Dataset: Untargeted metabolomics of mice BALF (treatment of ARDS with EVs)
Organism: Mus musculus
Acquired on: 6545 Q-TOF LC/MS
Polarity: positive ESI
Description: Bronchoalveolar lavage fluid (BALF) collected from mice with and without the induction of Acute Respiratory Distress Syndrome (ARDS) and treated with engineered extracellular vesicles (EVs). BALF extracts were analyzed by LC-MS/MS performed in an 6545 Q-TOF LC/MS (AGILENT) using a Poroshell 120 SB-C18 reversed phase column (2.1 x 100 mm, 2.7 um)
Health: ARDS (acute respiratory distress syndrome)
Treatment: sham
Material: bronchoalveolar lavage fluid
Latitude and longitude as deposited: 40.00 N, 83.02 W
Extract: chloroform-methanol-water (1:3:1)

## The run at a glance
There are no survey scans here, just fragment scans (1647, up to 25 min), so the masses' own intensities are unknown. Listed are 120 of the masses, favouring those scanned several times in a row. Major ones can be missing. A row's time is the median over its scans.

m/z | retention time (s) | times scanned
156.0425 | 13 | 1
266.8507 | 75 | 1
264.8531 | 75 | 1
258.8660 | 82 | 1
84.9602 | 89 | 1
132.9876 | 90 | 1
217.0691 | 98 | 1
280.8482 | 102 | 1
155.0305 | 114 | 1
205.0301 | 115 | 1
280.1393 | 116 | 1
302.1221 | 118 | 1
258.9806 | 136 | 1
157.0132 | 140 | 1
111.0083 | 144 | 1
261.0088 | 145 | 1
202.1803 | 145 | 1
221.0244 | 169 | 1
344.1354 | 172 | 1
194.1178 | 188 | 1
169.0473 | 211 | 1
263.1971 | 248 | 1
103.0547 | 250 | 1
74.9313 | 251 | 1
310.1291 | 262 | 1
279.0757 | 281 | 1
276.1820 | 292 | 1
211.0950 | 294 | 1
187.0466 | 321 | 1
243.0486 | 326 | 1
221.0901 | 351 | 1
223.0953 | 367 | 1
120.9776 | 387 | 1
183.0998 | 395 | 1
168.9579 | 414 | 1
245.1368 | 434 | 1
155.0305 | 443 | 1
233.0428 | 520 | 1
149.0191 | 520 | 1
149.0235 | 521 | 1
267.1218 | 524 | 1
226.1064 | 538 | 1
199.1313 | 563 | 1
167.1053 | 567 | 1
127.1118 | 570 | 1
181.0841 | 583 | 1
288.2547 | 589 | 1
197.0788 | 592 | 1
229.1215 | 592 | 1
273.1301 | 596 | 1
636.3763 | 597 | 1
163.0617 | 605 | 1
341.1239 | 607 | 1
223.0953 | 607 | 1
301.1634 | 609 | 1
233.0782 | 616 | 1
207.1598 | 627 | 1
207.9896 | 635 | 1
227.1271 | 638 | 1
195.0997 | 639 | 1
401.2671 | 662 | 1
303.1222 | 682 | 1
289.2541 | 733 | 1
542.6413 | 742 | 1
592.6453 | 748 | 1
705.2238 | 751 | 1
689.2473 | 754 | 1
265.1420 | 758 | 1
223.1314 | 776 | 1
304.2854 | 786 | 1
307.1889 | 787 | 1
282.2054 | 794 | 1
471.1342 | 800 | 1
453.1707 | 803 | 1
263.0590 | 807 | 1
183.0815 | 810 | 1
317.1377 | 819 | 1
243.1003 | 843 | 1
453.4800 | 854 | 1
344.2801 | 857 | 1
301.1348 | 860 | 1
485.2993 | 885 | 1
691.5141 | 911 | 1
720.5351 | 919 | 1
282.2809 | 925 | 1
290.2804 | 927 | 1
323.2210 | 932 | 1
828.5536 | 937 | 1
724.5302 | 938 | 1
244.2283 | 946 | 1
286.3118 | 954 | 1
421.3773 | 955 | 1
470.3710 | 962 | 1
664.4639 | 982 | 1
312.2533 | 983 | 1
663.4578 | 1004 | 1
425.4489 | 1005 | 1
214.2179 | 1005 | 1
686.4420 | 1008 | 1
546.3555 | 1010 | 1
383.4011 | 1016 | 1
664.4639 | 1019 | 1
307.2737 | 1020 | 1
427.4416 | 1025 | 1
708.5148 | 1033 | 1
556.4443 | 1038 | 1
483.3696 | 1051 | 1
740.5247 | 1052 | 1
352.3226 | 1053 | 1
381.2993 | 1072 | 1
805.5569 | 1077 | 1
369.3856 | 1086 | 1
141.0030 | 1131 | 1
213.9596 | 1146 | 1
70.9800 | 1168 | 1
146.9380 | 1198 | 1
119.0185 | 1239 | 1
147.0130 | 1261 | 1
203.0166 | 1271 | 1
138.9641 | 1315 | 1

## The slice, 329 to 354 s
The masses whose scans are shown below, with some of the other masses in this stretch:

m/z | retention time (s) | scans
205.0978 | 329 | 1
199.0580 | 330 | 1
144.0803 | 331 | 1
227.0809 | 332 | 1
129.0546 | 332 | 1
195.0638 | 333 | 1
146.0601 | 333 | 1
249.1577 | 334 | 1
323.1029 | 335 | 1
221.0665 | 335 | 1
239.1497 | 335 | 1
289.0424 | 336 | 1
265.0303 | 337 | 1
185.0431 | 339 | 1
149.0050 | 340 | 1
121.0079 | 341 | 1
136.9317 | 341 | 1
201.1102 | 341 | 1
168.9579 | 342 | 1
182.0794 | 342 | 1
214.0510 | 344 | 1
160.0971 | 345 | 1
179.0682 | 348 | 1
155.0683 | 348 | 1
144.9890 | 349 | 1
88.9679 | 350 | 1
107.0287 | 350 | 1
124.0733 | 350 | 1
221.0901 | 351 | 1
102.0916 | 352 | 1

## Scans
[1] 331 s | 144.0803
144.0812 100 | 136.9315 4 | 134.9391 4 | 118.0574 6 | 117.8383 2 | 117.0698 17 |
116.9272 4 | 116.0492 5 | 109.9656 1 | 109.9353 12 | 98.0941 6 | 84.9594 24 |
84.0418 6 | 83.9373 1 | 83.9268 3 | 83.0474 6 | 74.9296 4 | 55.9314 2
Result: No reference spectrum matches. No confident formula. Neutral losses: HCN to 117.0698, C2H4 to 116.0492.

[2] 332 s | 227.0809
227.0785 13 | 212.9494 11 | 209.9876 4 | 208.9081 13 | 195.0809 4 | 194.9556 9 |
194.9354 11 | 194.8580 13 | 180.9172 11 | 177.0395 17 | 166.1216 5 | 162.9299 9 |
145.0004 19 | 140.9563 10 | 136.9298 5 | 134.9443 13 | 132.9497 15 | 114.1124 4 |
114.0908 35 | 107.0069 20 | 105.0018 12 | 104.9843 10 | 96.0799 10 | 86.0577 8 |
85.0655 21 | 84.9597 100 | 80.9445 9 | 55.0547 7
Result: The ion is C11H12N2NaO2+. Another ion of the same compound would help confirm this. Much of the strong signal is not assigned to this ion.

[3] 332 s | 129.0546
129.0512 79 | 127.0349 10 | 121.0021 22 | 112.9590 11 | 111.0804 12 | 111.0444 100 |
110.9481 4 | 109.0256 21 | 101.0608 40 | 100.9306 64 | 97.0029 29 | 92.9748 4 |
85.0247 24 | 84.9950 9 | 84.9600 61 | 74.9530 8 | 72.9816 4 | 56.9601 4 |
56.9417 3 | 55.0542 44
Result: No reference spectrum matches. No confident formula. Neutral losses: H2O to 111.0444, C2H2O3 to 55.0542.

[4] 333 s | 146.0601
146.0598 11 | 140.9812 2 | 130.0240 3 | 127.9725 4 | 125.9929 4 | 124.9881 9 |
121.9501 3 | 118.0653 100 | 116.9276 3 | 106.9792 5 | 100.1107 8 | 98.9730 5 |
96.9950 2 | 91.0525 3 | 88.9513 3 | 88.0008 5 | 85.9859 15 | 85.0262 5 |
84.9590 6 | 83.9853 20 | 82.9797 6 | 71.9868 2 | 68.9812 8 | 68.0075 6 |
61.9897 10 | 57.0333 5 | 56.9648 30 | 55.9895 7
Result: Ion formula probably C9H8NO+. Possibly formed in the source.
Fragment ions: m/z 57.0333 C3H5O+ loss of C6H3N; m/z 118.0653 C8H8N+ loss of CO; m/z 146.0598 C9H8NO+ (precursor)

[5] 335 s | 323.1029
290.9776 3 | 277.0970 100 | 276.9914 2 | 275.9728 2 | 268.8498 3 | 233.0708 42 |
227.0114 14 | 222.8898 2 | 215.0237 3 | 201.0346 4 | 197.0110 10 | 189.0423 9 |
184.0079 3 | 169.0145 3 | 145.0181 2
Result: Likely metal adduct ion.

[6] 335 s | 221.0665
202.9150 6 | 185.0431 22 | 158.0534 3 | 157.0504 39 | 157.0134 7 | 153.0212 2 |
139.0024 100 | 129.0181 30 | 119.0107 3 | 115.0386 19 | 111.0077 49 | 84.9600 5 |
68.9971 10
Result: C8H13O7+; most likely C8H12O7 as [M+H]+. No structure assigned. Likely class: Carboxylic acids and derivatives.
Structure candidates for C8H12O7 [M+H]+, most likely first: 2-(2-ethoxy-2-oxoethyl)-2-hydroxybutanedioic acid, CCOC(=O)CC(O)(CC(=O)O)C(=O)O, p=0.40; Citronensauredimethylester, COC(=O)CC(O)(CC(=O)OC)C(=O)O, p=0.04; 3-ethoxycarbonyl-3-hydroxypentanedioic acid, CCOC(=O)C(O)(CC(=O)O)CC(=O)O, p=0.03; other, p=0.53
Fragment ions: m/z 68.9971 C3HO2+; m/z 111.0077 C5H3O3+; m/z 115.0386 C5H7O3+; m/z 129.0181 C5H5O4+ loss of C3H8O3; m/z 157.0134 C6H5O5+; m/z 157.0504 C7H9O4+ loss of CH2O2 + H2O

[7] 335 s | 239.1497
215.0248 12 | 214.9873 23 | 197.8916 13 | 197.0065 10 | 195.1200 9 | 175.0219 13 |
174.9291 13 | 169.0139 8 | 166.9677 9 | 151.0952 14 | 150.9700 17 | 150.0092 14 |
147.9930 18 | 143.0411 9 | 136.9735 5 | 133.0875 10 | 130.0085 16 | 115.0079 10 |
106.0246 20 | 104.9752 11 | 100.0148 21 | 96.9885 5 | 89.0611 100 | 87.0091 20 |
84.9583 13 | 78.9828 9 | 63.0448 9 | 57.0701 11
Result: Ion formula probably C10H23O6+.

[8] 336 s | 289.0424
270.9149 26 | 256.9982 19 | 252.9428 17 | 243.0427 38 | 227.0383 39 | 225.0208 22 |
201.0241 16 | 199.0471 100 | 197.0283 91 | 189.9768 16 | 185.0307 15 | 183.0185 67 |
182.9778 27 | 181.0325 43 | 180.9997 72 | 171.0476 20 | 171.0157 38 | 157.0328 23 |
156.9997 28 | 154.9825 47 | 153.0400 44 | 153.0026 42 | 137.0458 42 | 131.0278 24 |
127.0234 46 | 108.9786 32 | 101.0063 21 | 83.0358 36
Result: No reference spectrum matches. Candidate ion formulas, none certain: C8H9N4O8+ 0.26. Neutral losses: C5H8O4 to 156.9997, C6H12O6 to 108.9786.

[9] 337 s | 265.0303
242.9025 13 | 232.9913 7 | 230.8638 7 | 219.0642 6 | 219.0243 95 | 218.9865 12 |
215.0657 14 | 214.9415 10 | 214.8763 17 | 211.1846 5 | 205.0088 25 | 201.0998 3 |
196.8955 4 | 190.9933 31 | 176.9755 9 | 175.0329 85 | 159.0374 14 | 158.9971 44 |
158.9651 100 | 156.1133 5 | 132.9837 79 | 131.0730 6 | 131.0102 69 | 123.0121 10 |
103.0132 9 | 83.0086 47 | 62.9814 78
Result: Appears at about the same time as scan 6, and the two masses fit one molecule, C8H12O7, as [M+H]+ there and [M+2Na-H]+ here. Without that clue: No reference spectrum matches. No confident formula. Neutral losses: CH2O2 to 219.0243, C2H4O2 to 205.0088.

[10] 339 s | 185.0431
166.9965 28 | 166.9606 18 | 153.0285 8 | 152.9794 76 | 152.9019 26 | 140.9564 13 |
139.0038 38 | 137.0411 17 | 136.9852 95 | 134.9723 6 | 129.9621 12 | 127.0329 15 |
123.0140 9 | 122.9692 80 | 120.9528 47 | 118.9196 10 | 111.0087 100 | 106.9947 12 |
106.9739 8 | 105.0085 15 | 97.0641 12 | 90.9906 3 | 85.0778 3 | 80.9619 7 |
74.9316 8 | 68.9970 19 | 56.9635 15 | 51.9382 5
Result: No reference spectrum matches. No confident formula. Neutral losses: C6H6 to 106.9947.

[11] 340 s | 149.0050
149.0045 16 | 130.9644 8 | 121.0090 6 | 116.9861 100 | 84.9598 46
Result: Likely inorganic or metal-containing ion.

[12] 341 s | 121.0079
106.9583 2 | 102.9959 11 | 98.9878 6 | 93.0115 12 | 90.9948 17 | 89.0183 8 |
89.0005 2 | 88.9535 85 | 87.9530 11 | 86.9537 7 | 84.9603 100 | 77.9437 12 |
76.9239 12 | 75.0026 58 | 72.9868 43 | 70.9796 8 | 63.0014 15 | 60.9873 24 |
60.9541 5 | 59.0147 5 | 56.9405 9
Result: Likely inorganic or metal-containing ion.

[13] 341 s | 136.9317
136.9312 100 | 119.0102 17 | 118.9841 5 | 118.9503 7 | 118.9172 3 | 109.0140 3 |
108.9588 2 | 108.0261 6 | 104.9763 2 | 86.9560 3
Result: Likely inorganic or metal-containing ion. A better scan would help confirm this.

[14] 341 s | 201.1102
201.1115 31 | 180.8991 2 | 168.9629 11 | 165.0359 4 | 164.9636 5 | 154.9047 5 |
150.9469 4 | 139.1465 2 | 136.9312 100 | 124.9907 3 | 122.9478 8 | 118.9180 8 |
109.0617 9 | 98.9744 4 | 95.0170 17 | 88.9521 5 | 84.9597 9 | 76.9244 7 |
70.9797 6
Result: Likely inorganic or metal-containing ion.

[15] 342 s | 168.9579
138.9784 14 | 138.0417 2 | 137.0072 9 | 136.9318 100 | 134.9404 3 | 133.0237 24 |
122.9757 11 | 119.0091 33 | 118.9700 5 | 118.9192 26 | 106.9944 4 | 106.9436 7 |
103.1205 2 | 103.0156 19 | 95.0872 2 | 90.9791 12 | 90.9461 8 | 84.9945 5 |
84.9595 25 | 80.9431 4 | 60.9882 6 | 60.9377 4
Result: Likely inorganic or metal-containing ion.

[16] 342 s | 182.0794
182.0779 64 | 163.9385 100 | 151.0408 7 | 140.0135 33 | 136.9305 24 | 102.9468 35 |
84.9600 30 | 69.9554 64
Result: The ion is C7H13NNaO3+. Another ion of the same compound would help confirm this. Much of the strong signal is not assigned to this ion.

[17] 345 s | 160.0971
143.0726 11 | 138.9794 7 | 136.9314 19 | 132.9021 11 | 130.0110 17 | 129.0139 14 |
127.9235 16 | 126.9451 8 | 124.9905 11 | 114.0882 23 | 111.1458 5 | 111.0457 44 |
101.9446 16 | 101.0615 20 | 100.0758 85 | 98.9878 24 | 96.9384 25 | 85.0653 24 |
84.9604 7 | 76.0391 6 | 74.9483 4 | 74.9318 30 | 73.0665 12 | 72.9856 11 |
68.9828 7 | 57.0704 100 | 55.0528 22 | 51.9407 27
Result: The ion is C7H14NO3+. Much of the strong signal is not assigned to this ion.

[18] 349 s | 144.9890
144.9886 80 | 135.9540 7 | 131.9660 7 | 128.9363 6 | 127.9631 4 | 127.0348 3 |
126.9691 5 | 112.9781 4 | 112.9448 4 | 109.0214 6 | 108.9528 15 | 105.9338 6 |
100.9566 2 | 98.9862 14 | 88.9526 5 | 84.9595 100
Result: Likely inorganic or metal-containing ion.

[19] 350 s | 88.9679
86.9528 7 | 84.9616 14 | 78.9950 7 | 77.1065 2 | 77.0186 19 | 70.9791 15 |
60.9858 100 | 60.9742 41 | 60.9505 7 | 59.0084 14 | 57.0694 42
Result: Likely inorganic or metal-containing ion.

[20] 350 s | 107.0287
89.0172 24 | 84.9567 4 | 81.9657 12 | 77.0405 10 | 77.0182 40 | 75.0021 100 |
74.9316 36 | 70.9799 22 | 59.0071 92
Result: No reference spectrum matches. No confident formula. Neutral losses: H2O to 89.0172, CH2O to 77.0182, CH4O to 75.0021.

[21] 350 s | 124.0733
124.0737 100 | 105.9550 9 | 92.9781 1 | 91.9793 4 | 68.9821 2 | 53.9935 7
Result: Ion formula probably C5H11NNaO+. Another ion of the same compound would help confirm this.

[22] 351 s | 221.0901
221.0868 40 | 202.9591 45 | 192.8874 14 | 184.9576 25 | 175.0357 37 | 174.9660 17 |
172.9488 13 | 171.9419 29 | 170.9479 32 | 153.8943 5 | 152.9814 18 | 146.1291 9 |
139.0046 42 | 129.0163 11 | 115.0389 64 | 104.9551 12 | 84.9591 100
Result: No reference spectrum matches. No confident formula.

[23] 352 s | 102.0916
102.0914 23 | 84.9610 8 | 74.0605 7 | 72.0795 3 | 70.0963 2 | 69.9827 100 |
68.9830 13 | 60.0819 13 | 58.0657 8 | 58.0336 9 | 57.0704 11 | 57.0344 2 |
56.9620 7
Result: The ion is C5H12NO+. Much of the strong signal is not assigned to this ion.

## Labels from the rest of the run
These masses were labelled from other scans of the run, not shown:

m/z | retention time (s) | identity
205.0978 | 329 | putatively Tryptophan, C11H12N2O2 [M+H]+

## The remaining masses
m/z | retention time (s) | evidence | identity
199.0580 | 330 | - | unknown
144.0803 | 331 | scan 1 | unknown
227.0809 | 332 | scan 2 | probably C11H12N2NaO2+ (the spectrum may be mixed)
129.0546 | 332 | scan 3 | unknown
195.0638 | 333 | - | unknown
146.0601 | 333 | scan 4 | tentatively C9H8NO+
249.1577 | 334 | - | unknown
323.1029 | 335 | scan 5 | probably a metal adduct ion
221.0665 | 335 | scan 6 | probably C8H12O7 [M+H]+
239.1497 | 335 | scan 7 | tentatively C10H23O6+
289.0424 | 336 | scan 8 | unknown
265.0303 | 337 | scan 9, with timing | probably [M+2Na-H]+ of the molecule that gives 221.0665 (C8H12O7)
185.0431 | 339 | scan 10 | unknown
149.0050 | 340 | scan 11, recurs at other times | probably an inorganic or metal-containing ion (perhaps background, or a peak's tail)
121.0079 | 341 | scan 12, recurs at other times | probably an inorganic or metal-containing ion (perhaps background, or a peak's tail)
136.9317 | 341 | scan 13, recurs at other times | probably an inorganic or metal-containing ion (perhaps background, or a peak's tail)
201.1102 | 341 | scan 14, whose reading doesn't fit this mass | unknown
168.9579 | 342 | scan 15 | probably an inorganic or metal-containing ion
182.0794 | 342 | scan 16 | probably C7H13NNaO3+ (the spectrum may be mixed)
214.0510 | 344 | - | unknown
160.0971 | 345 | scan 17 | probably C7H14NO3+ (the spectrum may be mixed)
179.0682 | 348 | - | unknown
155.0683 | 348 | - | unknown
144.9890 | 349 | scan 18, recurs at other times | probably an inorganic or metal-containing ion (perhaps background, or a peak's tail)
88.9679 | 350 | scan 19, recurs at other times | probably an inorganic or metal-containing ion (perhaps background, or a peak's tail)
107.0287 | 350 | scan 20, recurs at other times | unknown (perhaps background, or a peak's tail)
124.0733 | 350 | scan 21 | tentatively C5H11NNaO+
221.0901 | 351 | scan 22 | unknown
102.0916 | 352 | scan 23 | probably C5H12NO+ (the spectrum may be mixed)

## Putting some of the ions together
- At 335 s, 2 masses probably come from one molecule, C8H12O7: 221.0665 [M+H]+ and 265.0303 [M+2Na-H]+.